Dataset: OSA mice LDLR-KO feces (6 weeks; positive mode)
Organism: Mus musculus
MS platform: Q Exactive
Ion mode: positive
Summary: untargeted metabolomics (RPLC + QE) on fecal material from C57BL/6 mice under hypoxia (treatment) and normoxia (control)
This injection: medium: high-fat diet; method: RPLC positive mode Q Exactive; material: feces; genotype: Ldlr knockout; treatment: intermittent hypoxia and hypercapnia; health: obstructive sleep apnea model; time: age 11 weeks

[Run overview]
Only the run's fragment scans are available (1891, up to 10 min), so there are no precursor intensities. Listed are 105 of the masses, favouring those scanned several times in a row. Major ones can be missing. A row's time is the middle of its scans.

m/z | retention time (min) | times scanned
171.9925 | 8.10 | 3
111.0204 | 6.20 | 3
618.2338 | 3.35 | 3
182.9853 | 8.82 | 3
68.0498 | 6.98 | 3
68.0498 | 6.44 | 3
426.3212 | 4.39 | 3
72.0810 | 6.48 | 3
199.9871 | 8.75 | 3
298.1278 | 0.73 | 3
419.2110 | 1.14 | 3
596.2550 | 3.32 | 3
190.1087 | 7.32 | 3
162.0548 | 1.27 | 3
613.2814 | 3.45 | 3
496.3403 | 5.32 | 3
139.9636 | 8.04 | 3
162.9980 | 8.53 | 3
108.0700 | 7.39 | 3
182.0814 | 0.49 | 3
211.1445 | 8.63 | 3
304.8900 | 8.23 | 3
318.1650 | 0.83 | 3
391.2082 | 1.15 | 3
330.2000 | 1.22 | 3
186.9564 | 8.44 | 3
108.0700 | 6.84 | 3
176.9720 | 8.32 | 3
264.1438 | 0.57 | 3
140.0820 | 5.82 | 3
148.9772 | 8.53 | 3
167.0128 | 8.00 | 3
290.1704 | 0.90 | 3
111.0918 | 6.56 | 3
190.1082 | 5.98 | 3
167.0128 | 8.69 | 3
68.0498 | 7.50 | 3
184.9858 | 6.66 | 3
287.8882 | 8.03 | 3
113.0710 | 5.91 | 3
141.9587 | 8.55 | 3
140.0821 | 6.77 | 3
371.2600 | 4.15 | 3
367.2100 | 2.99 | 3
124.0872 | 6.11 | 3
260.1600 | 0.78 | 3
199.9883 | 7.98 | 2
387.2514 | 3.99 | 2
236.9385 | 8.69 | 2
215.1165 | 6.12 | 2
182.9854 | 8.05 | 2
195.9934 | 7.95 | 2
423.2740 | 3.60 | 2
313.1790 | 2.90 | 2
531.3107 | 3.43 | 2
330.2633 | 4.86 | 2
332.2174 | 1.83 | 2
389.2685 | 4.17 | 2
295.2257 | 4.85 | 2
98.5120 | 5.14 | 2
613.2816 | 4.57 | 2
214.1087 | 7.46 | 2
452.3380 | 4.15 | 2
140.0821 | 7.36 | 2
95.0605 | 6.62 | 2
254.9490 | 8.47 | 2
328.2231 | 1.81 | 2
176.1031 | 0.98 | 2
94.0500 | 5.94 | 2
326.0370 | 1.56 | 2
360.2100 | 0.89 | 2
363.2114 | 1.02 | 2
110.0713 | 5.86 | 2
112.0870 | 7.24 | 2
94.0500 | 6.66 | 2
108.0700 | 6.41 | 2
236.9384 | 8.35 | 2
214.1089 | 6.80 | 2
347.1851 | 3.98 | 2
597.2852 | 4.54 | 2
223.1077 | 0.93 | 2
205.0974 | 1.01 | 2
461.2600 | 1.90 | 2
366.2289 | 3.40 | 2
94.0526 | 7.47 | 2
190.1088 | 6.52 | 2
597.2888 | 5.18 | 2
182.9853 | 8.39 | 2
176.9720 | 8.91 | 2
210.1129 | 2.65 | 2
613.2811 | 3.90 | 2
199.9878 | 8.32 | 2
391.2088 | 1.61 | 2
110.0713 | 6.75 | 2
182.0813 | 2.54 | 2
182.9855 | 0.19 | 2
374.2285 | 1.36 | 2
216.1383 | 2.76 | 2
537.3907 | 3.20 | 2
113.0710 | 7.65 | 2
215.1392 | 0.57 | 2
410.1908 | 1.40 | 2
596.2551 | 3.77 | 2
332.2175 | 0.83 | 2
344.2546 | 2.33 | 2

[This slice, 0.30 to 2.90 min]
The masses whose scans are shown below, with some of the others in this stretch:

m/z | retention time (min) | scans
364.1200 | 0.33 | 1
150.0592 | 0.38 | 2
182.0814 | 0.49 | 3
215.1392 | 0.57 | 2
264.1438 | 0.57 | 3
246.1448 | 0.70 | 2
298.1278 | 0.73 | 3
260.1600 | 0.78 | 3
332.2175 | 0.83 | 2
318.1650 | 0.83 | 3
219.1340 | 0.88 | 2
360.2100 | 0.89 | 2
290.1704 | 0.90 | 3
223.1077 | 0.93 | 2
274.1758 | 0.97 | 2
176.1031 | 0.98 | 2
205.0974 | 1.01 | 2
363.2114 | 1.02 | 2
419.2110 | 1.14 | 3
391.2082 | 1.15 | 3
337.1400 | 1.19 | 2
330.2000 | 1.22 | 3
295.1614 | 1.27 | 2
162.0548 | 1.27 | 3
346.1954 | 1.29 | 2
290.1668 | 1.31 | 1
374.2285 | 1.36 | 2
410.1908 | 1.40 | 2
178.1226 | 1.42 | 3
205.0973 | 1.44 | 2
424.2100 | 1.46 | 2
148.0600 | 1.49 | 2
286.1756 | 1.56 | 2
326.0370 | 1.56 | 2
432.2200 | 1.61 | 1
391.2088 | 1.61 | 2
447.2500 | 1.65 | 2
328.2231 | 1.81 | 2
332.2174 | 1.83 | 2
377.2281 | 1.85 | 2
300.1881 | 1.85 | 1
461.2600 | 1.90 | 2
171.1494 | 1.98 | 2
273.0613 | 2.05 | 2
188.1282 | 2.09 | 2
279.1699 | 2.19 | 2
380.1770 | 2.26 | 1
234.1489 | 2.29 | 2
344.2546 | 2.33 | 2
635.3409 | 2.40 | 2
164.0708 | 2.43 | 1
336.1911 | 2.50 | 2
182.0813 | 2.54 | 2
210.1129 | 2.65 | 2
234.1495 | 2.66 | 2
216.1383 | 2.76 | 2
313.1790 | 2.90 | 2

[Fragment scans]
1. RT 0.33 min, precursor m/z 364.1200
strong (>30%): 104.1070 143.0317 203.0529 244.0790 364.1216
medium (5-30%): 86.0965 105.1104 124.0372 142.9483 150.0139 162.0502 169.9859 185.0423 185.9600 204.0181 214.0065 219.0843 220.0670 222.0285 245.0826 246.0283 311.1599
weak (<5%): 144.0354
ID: Low-mass fragments fit 104.1070 C5H14NO+, 86.0965 C5H12N+. Often a marker: 104.1070 (choline); isomers are possible. No formula scored well. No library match.

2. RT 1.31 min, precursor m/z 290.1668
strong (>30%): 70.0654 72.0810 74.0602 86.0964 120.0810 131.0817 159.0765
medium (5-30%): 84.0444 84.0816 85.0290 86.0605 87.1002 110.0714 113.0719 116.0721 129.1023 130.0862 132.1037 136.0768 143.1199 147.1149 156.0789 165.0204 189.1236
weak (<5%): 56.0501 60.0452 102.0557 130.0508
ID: Tentative formulas, best first: C16H21FN3O+ 0.81. Top candidate: [M+H]+ of C16H20FN3O. If C16H21FN3O+: fragments: 129.1023 C6H13N2O+, 113.0719 C5H9N2O+, 110.0714 C5H8N3+, 86.0964 C5H12N+, 86.0605 C4H8NO+, 84.0816 C5H10N+, 84.0444 C4H6NO+, 74.0602 C3H8NO+, 72.0810 C4H10N+, 70.0654 C4H8N+, 60.0452 C2H6NO+, 56.0501 C3H6N+. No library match.

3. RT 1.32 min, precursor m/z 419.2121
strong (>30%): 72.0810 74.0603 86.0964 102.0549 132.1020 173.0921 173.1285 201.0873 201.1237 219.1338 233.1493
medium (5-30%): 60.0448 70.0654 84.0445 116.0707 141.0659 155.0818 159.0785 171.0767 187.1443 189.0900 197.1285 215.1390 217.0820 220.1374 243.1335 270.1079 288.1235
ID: Likely formula C17H30N4O8 ([M+H]+, ion C17H31N4O8+). Estimated probability 0.99. Likely class: Polypeptides.
Peaks: 60.0448: C2H6NO+ | 70.0654: C4H8N+ | 72.0810: C4H10N+ | 74.0603: C3H8NO+ | 84.0445: C4H6NO+ | 86.0964: C5H12N+ | 102.0549: C4H8NO2+ | 116.0707: C5H10NO2+ | 132.1020: C6H14NO2+ | 141.0659: C6H9N2O2+ | 155.0818: C7H11N2O2+ | 159.0785: C9H9N3+• | 171.0767: C7H11N2O3+ | 173.0921: C7H13N2O3+ | 173.1285: C8H17N2O2+ | 187.1443: C9H19N2O2+ | 197.1285: C10H17N2O2+ | 201.0873: C8H13N2O4+ | 201.1237: C9H17N2O3+ | 215.1390: C10H19N2O3+ | 217.0820: C8H13N2O5+ | 219.1338: C9H19N2O4+ | 233.1493: C10H21N2O4+ | 243.1335: C11H19N2O4+ | 270.1079: C11H16N3O5+ | 288.1235: C16H18NO4+

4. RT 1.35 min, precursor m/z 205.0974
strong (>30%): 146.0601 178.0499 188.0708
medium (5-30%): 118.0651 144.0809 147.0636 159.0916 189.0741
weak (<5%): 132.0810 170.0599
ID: [M+H]+, C11H12N2O2, NC(Cc1c[nH]c2ccccc12)C(=O)O, Tryptophan [level 2] Ambiguous: O=C(O)CNCc1c[nH]c2ccccc12 fits too. Belongs to Organoheterocyclic compounds > Indoles and derivatives.
Peaks: 118.0651: C8H8N+ (C3H5NO2 lost) | 132.0810: C9H10N+ (C2H3NO2 lost) | 144.0809: C10H10N+ (CH3NO2 lost) | 146.0601: C9H8NO+ (C2H5NO lost) | 159.0916: C10H11N2+ (CH2O2 lost) | 170.0599: C11H8NO+ (H2O + NH3 lost) | 188.0708: C11H10NO2+ (NH3 lost)

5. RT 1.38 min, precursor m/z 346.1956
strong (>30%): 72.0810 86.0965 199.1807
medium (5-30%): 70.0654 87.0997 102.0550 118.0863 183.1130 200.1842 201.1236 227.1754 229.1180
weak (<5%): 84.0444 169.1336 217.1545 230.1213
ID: Likely formula C15H27N3O6 ([M+H]+, ion C15H28N3O6+). Estimated probability 0.99.
Peaks: 70.0654: C4H8N+ | 72.0810: C4H10N+ | 84.0444: C4H6NO+ | 86.0965: C5H12N+ | 102.0550: C4H8NO2+ | 118.0863: C5H12NO2+ | 169.1336: C9H17N2O+ | 183.1130: C9H15N2O2+ | 199.1807: C11H23N2O+ | 201.1236: C9H17N2O3+ | 217.1545: C10H21N2O3+ | 227.1754: C12H23N2O2+ | 229.1180: C10H17N2O4+

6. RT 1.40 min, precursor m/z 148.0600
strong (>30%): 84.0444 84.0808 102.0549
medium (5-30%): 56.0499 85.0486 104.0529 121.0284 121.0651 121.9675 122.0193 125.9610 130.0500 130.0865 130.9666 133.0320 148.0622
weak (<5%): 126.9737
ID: Best structure, with high confidence: glutamic acid, NC(CCC(=O)O)C(=O)O (C5H9NO4, [M+H]+). Estimated probability 0.96. Likely class: Carboxylic acids and derivatives.
Peaks: 56.0499: C3H6N+ (C2H4O4 lost) | 84.0444: C4H6NO+ (CH2O2 + H2O lost) | 102.0549: C4H8NO2+ (CH2O2 lost) | 130.0500: C5H8NO3+ (H2O lost) | 148.0622: C5H10NO4+ (precursor)
Possible structures for C5H9NO4 [M+H]+ (probability): glutamic acid, NC(CCC(=O)O)C(=O)O 0.96 | not listed 0.04

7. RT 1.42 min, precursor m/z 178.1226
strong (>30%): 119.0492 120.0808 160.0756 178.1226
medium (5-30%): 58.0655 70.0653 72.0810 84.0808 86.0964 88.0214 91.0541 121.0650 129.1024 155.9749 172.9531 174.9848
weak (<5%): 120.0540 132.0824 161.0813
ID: Composition C11H16NO+; not identified further. Estimated probability 0.98.
Peaks: 58.0655: C3H8N+ | 70.0653: C4H8N+ | 72.0810: C4H10N+ | 84.0808: C5H10N+ (C6H6O lost) | 86.0964: C5H12N+ (C6H4O lost) | 91.0541: C7H7+ (C4H9NO lost) | 119.0492: C8H7O+ (C3H9N lost) | 120.0808: C8H10N+ (C3H6O lost) | 121.0650: C8H9O+ (C3H7N lost) | 178.1226: C11H16NO+ (precursor)
Possible structures for C11H16NO [M]+ (probability): trimethyl(phenacyl)azanium, C[N+](C)(C)CC(=O)c1ccccc1 0.39 | not listed 0.61

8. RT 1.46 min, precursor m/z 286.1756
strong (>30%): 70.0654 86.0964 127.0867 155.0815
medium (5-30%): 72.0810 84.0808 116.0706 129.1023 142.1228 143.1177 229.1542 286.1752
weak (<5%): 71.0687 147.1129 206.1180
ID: Likely formula C13H23N3O4 ([M+H]+, ion C13H24N3O4+). Estimated probability 0.97.
Peaks: 70.0654: C4H8N+ | 72.0810: C4H10N+ | 84.0808: C5H10N+ | 86.0964: C5H12N+ | 116.0706: C5H10NO2+ | 127.0867: C6H11N2O+ | 129.1023: C6H13N2O+ | 142.1228: C8H16NO+ | 143.1177: C7H15N2O+ | 147.1129: C6H15N2O2+ | 155.0815: C7H11N2O2+ | 206.1180: C12H16NO2+ | 229.1542: C11H21N2O3+ (C2H3NO lost) | 286.1752: C13H24N3O4+ (precursor)
Possible structures for C13H23N3O4 [M+H]+ (probability): Gly-Pro-Ile, CCC(C)C(NC(=O)C1CCCN1C(=O)CN)C(=O)O 0.15 | Gly-Pro-Leu, CC(C)CC(NC(=O)C1CCCN1C(=O)CN)C(=O)O 0.10 | not listed 0.75

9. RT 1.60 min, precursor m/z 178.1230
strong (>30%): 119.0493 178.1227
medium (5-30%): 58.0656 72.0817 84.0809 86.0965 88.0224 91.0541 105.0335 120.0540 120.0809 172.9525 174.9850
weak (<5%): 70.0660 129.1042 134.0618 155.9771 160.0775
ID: Composition C11H16NO+; not identified further. Estimated probability 1.00.
Peaks: 58.0656: C3H8N+ | 70.0660: C4H8N+ | 72.0817: C4H10N+ | 84.0809: C5H10N+ (C6H6O lost) | 86.0965: C5H12N+ (C6H4O lost) | 91.0541: C7H7+ (C4H9NO lost) | 105.0335: C7H5O+ (C4H11N lost) | 119.0493: C8H7O+ (C3H9N lost) | 120.0809: C8H10N+ (C3H6O lost) | 178.1227: C11H16NO+ (precursor)
Possible structures for C11H16NO [M]+ (probability): trimethyl(phenacyl)azanium, C[N+](C)(C)CC(=O)c1ccccc1 0.42 | not listed 0.58

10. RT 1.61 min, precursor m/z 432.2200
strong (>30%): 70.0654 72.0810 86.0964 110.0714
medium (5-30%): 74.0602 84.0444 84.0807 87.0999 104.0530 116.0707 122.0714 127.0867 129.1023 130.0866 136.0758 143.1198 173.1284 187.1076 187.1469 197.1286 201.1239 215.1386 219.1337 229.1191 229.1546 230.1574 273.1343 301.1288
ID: Low-mass fragments fit 130.0866 C6H12NO2+, 116.0707 C5H10NO2+, 86.0964 C5H12N+, 84.0807 C5H10N+, 84.0444 C4H6NO+, 74.0602 C3H8NO+, 72.0810 C4H10N+, 70.0654 C4H8N+. Often a marker: 86.0964 (leucine or isoleucine immonium), 70.0654 (proline immonium); isomers are possible. No formula scored well. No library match.

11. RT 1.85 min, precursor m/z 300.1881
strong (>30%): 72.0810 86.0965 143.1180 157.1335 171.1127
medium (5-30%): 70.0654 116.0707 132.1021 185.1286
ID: Low-mass fragments fit 116.0707 C5H10NO2+, 86.0965 C5H12N+, 72.0810 C4H10N+, 70.0654 C4H8N+. Often a marker: 86.0965 (leucine or isoleucine immonium), 70.0654 (proline immonium); isomers are possible. No formula scored well. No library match.

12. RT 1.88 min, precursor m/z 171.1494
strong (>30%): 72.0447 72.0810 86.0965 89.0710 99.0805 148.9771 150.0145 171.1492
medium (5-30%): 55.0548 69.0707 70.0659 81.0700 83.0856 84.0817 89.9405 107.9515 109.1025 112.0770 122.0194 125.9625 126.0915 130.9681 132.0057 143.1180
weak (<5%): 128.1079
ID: Likely formula C9H18N2O ([M+H]+, ion C9H19N2O+). Estimated probability 0.93.
Peaks: 55.0548: C4H7+ | 69.0707: C5H9+ | 70.0659: C4H8N+ | 72.0447: C3H6NO+ (C6H13N lost) | 72.0810: C4H10N+ (C5H9NO lost) | 81.0700: C6H9+ (C3H10N2O lost) | 83.0856: C6H11+ (C3H8N2O lost) | 84.0817: C5H10N+ (C4H9NO lost) | 86.0965: C5H12N+ (C4H7NO lost) | 89.0710: C3H9N2O+ (C6H10 lost) | 99.0805: C6H11O+ (C3H8N2 lost) | 126.0915: C7H12NO+ (C2H7N lost) | 128.1079: C7H14NO+ (C2H5N lost) | 143.1180: C7H15N2O+ (C2H4 lost) | 171.1492: C9H19N2O+ (precursor)
Possible structures for C9H18N2O [M+H]+ (probability): 3-Cyclohexyl-1,1-dimethylurea, CN(C)C(=O)NC1CCCCC1 0.16 | not listed 0.84

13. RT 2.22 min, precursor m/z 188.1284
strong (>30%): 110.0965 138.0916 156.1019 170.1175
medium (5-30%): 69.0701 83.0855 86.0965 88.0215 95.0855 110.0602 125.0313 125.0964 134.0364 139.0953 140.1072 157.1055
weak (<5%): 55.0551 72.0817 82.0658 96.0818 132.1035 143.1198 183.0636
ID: Likely formula C9H17NO3 ([M+H]+, ion C9H18NO3+). Estimated probability 0.97.
Peaks: 55.0551: C4H7+ | 69.0701: C5H9+ | 72.0817: C4H10N+ | 82.0658: C5H8N+ | 83.0855: C6H11+ | 86.0965: C5H12N+ | 95.0855: C7H11+ (C2H7NO3 lost) | 96.0818: C6H10N+ (C3H8O3 lost) | 110.0602: C6H8NO+ | 110.0965: C7H12N+ (C2H6O3 lost) | 125.0964: C8H13O+ (CH5NO2 lost) | 138.0916: C8H12NO+ | 140.1072: C8H14NO+ (CH4O2 lost) | 156.1019: C8H14NO2+ (CH4O lost) | 170.1175: C9H16NO2+ (H2O lost)

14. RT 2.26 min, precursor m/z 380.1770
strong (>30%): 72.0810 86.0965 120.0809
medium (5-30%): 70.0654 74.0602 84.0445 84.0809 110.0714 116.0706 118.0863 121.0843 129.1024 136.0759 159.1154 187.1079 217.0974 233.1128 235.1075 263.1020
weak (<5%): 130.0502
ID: Low-mass fragments fit 136.0759 C8H10NO+, 120.0809 C8H10N+, 118.0863 C5H12NO2+, 116.0706 C5H10NO2+, 86.0965 C5H12N+, 84.0809 C5H10N+, 84.0445 C4H6NO+, 74.0602 C3H8NO+, 72.0810 C4H10N+, 70.0654 C4H8N+. Often a marker: 120.0809 (phenylalanine immonium), 86.0965 (leucine or isoleucine immonium), 70.0654 (proline immonium); isomers are possible. No formula scored well. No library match.

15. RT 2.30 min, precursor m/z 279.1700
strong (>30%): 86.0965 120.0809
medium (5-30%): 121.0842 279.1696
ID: [M+H]+, C15H22N2O3, c1cccc(CC(N)C(=O)NC(CC(C)C)C(=O)O)c1, H-Phe-Leu-OH [level 2] The spectrum does not separate it from Phenylalanylisoleucine (CCC(C)C(NC(=O)C(N)Cc1ccccc1)C(=O)O). Class: Organic acids and derivatives > Carboxylic acids and derivatives.
Peaks: 86.0965: C5H12N+ | 120.0809: C8H10N+ | 279.1696: C15H23N2O3+ (precursor)

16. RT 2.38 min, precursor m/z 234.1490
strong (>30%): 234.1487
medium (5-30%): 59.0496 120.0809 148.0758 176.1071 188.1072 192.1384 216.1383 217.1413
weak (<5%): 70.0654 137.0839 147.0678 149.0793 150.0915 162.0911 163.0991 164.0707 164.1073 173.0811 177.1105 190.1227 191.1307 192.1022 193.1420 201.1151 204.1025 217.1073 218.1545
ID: Composition C14H20NO2+; not identified further. Estimated probability 0.97.
Peaks: 59.0496: C3H7O+ | 70.0654: C4H8N+ | 120.0809: C8H10N+ | 137.0839: C8H11NO+• | 148.0758: C9H10NO+ (C5H10O lost) | 150.0915: C9H12NO+ (C5H8O lost) | 162.0911: C10H12NO+ (C4H8O lost) | 163.0991: C10H13NO+• | 164.0707: C9H10NO2+ (C5H10 lost) | 164.1073: C10H14NO+ (C4H6O lost) | 176.1071: C11H14NO+ (C3H6O lost) | 188.1072: C12H14NO+ (C2H6O lost) | 190.1227: C12H16NO+ (C2H4O lost) | 192.1022: C11H14NO2+ (C3H6 lost) | 192.1384: C12H18NO+ (C2H2O lost) | 201.1151: C13H15NO+• | 204.1025: C12H14NO2+ (C2H6 lost) | 216.1383: C14H18NO+ (H2O lost) | 234.1487: C14H20NO2+ (precursor)

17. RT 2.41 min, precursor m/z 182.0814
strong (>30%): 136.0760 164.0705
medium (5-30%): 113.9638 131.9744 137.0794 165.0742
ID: Likely formula C9H11NO3 ([M+H]+, ion C9H12NO3+). Estimated probability 0.90.
Peaks: 136.0760: C8H10NO+ (CH2O2 lost) | 164.0705: C9H10NO2+ (H2O lost)

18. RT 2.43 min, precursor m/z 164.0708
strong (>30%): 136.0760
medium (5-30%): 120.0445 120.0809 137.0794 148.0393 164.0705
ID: Composition C9H10NO2+; not identified further. Estimated probability 1.00.
Peaks: 120.0445: C7H6NO+ (C2H4O lost) | 120.0809: C8H10N+ (CO2 lost) | 136.0760: C8H10NO+ (CO lost) | 148.0393: C8H6NO2+ (CH4 lost) | 164.0705: C9H10NO2+ (precursor)

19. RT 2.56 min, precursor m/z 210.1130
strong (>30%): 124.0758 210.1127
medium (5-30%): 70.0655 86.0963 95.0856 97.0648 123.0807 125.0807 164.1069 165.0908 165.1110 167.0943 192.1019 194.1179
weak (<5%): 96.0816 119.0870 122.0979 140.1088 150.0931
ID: Composition C11H16NO3+; not identified further. Estimated probability 0.99.
Peaks: 70.0655: C4H8N+ | 86.0963: C5H12N+ | 95.0856: C7H11+ | 96.0816: C6H10N+ | 97.0648: C6H9O+ | 123.0807: C8H11O+ (C3H5NO2 lost) | 124.0758: C7H10NO+ (C4H6O2 lost) | 164.1069: C10H14NO+ (CH2O2 lost) | 165.0908: C10H13O2+ (CH3NO lost) | 192.1019: C11H14NO2+ (H2O lost) | 210.1127: C11H16NO3+ (precursor)

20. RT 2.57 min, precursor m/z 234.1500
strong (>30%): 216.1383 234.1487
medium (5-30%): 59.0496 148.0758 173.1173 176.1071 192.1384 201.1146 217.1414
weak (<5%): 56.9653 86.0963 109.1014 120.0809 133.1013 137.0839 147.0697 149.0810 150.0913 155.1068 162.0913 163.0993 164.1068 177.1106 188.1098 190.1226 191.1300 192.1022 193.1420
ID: Composition C14H20NO2+; not identified further. Estimated probability 0.97.
Peaks: 59.0496: C3H7O+ | 86.0963: C5H12N+ | 109.1014: C8H13+ | 120.0809: C8H10N+ | 133.1013: C10H13+ | 137.0839: C8H11NO+• | 148.0758: C9H10NO+ (C5H10O lost) | 150.0913: C9H12NO+ (C5H8O lost) | 155.1068: C9H15O2+ (C5H5N lost) | 162.0913: C10H12NO+ (C4H8O lost) | 164.1068: C10H14NO+ (C4H6O lost) | 176.1071: C11H14NO+ (C3H6O lost) | 190.1226: C12H16NO+ (C2H4O lost) | 192.1022: C11H14NO2+ (C3H6 lost) | 192.1384: C12H18NO+ (C2H2O lost) | 201.1146: C13H15NO+• | 216.1383: C14H18NO+ (H2O lost) | 234.1487: C14H20NO2+ (precursor)

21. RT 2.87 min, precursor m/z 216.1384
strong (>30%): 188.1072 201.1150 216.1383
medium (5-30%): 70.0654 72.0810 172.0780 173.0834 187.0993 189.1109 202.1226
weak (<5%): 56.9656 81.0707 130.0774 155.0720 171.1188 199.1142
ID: Likely formula C14H17NO ([M+H]+, ion C14H18NO+). Estimated probability 0.89.
Peaks: 70.0654: C4H8N+ | 72.0810: C4H10N+ | 81.0707: C6H9+ | 173.0834: C11H11NO+• | 187.0993: C12H13NO+• | 188.1072: C12H14NO+ (C2H4 lost) | 201.1150: C13H15NO+• | 202.1226: C13H16NO+ (CH2 lost) | 216.1383: C14H18NO+ (precursor)

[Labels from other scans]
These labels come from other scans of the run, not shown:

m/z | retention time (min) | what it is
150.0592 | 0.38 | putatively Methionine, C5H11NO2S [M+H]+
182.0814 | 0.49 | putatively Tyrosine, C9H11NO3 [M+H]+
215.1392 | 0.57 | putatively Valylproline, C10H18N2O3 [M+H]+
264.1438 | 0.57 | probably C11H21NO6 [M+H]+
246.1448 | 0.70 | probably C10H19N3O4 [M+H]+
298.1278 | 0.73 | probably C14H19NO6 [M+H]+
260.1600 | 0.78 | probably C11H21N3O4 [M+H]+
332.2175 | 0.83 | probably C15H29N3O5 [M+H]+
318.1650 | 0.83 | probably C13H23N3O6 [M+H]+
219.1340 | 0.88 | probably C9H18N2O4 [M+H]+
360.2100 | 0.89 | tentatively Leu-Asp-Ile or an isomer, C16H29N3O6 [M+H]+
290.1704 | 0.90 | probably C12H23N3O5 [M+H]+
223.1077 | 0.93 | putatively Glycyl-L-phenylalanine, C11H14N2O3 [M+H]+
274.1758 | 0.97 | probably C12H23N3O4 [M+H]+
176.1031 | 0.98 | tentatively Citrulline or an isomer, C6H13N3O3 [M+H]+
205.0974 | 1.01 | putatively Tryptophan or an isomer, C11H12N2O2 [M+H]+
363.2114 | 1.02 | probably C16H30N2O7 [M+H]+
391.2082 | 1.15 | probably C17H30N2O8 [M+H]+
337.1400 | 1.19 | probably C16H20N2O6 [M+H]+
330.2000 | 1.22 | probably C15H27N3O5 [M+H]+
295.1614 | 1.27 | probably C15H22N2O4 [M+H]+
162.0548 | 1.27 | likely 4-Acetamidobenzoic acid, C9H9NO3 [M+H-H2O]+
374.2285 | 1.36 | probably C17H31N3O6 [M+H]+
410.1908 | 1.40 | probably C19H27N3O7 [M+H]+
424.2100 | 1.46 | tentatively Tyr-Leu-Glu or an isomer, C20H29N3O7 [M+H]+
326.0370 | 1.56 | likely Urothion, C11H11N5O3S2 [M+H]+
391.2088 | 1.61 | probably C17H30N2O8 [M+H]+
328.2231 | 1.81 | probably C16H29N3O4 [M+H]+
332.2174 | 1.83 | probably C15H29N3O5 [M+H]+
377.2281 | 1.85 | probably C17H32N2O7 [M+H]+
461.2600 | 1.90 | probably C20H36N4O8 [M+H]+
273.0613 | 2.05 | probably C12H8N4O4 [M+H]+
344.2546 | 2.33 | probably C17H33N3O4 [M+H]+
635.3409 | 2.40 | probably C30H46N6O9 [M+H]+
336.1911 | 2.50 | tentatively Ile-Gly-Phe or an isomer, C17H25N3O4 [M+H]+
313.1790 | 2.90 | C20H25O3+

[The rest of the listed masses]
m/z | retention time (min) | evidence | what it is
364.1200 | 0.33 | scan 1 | unlabelled
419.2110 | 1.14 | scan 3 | probably C17H30N4O8 [M+H]+
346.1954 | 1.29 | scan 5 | probably C15H27N3O6 [M+H]+
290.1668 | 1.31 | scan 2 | unlabelled
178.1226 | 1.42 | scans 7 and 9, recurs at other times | C11H16NO+ (perhaps background, or a peak's tail)
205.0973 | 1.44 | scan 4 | putatively Tryptophan or an isomer, C11H12N2O2 [M+H]+
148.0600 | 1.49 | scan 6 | glutamic acid, C5H9NO4 [M+H]+
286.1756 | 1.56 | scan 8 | probably C13H23N3O4 [M+H]+
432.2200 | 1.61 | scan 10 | unlabelled
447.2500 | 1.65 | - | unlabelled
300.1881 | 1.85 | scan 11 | unlabelled
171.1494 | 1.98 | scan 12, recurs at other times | probably C9H18N2O [M+H]+ (perhaps background, or a peak's tail)
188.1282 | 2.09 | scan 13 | probably C9H17NO3 [M+H]+
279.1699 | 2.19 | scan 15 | putatively H-Phe-Leu-OH or an isomer, C15H22N2O3 [M+H]+
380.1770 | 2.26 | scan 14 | unlabelled
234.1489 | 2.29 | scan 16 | C14H20NO2+
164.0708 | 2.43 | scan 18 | C9H10NO2+
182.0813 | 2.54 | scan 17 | probably C9H11NO3 [M+H]+
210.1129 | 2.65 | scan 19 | C11H16NO3+
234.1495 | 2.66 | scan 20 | C14H20NO2+
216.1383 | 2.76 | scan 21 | probably C14H17NO [M+H]+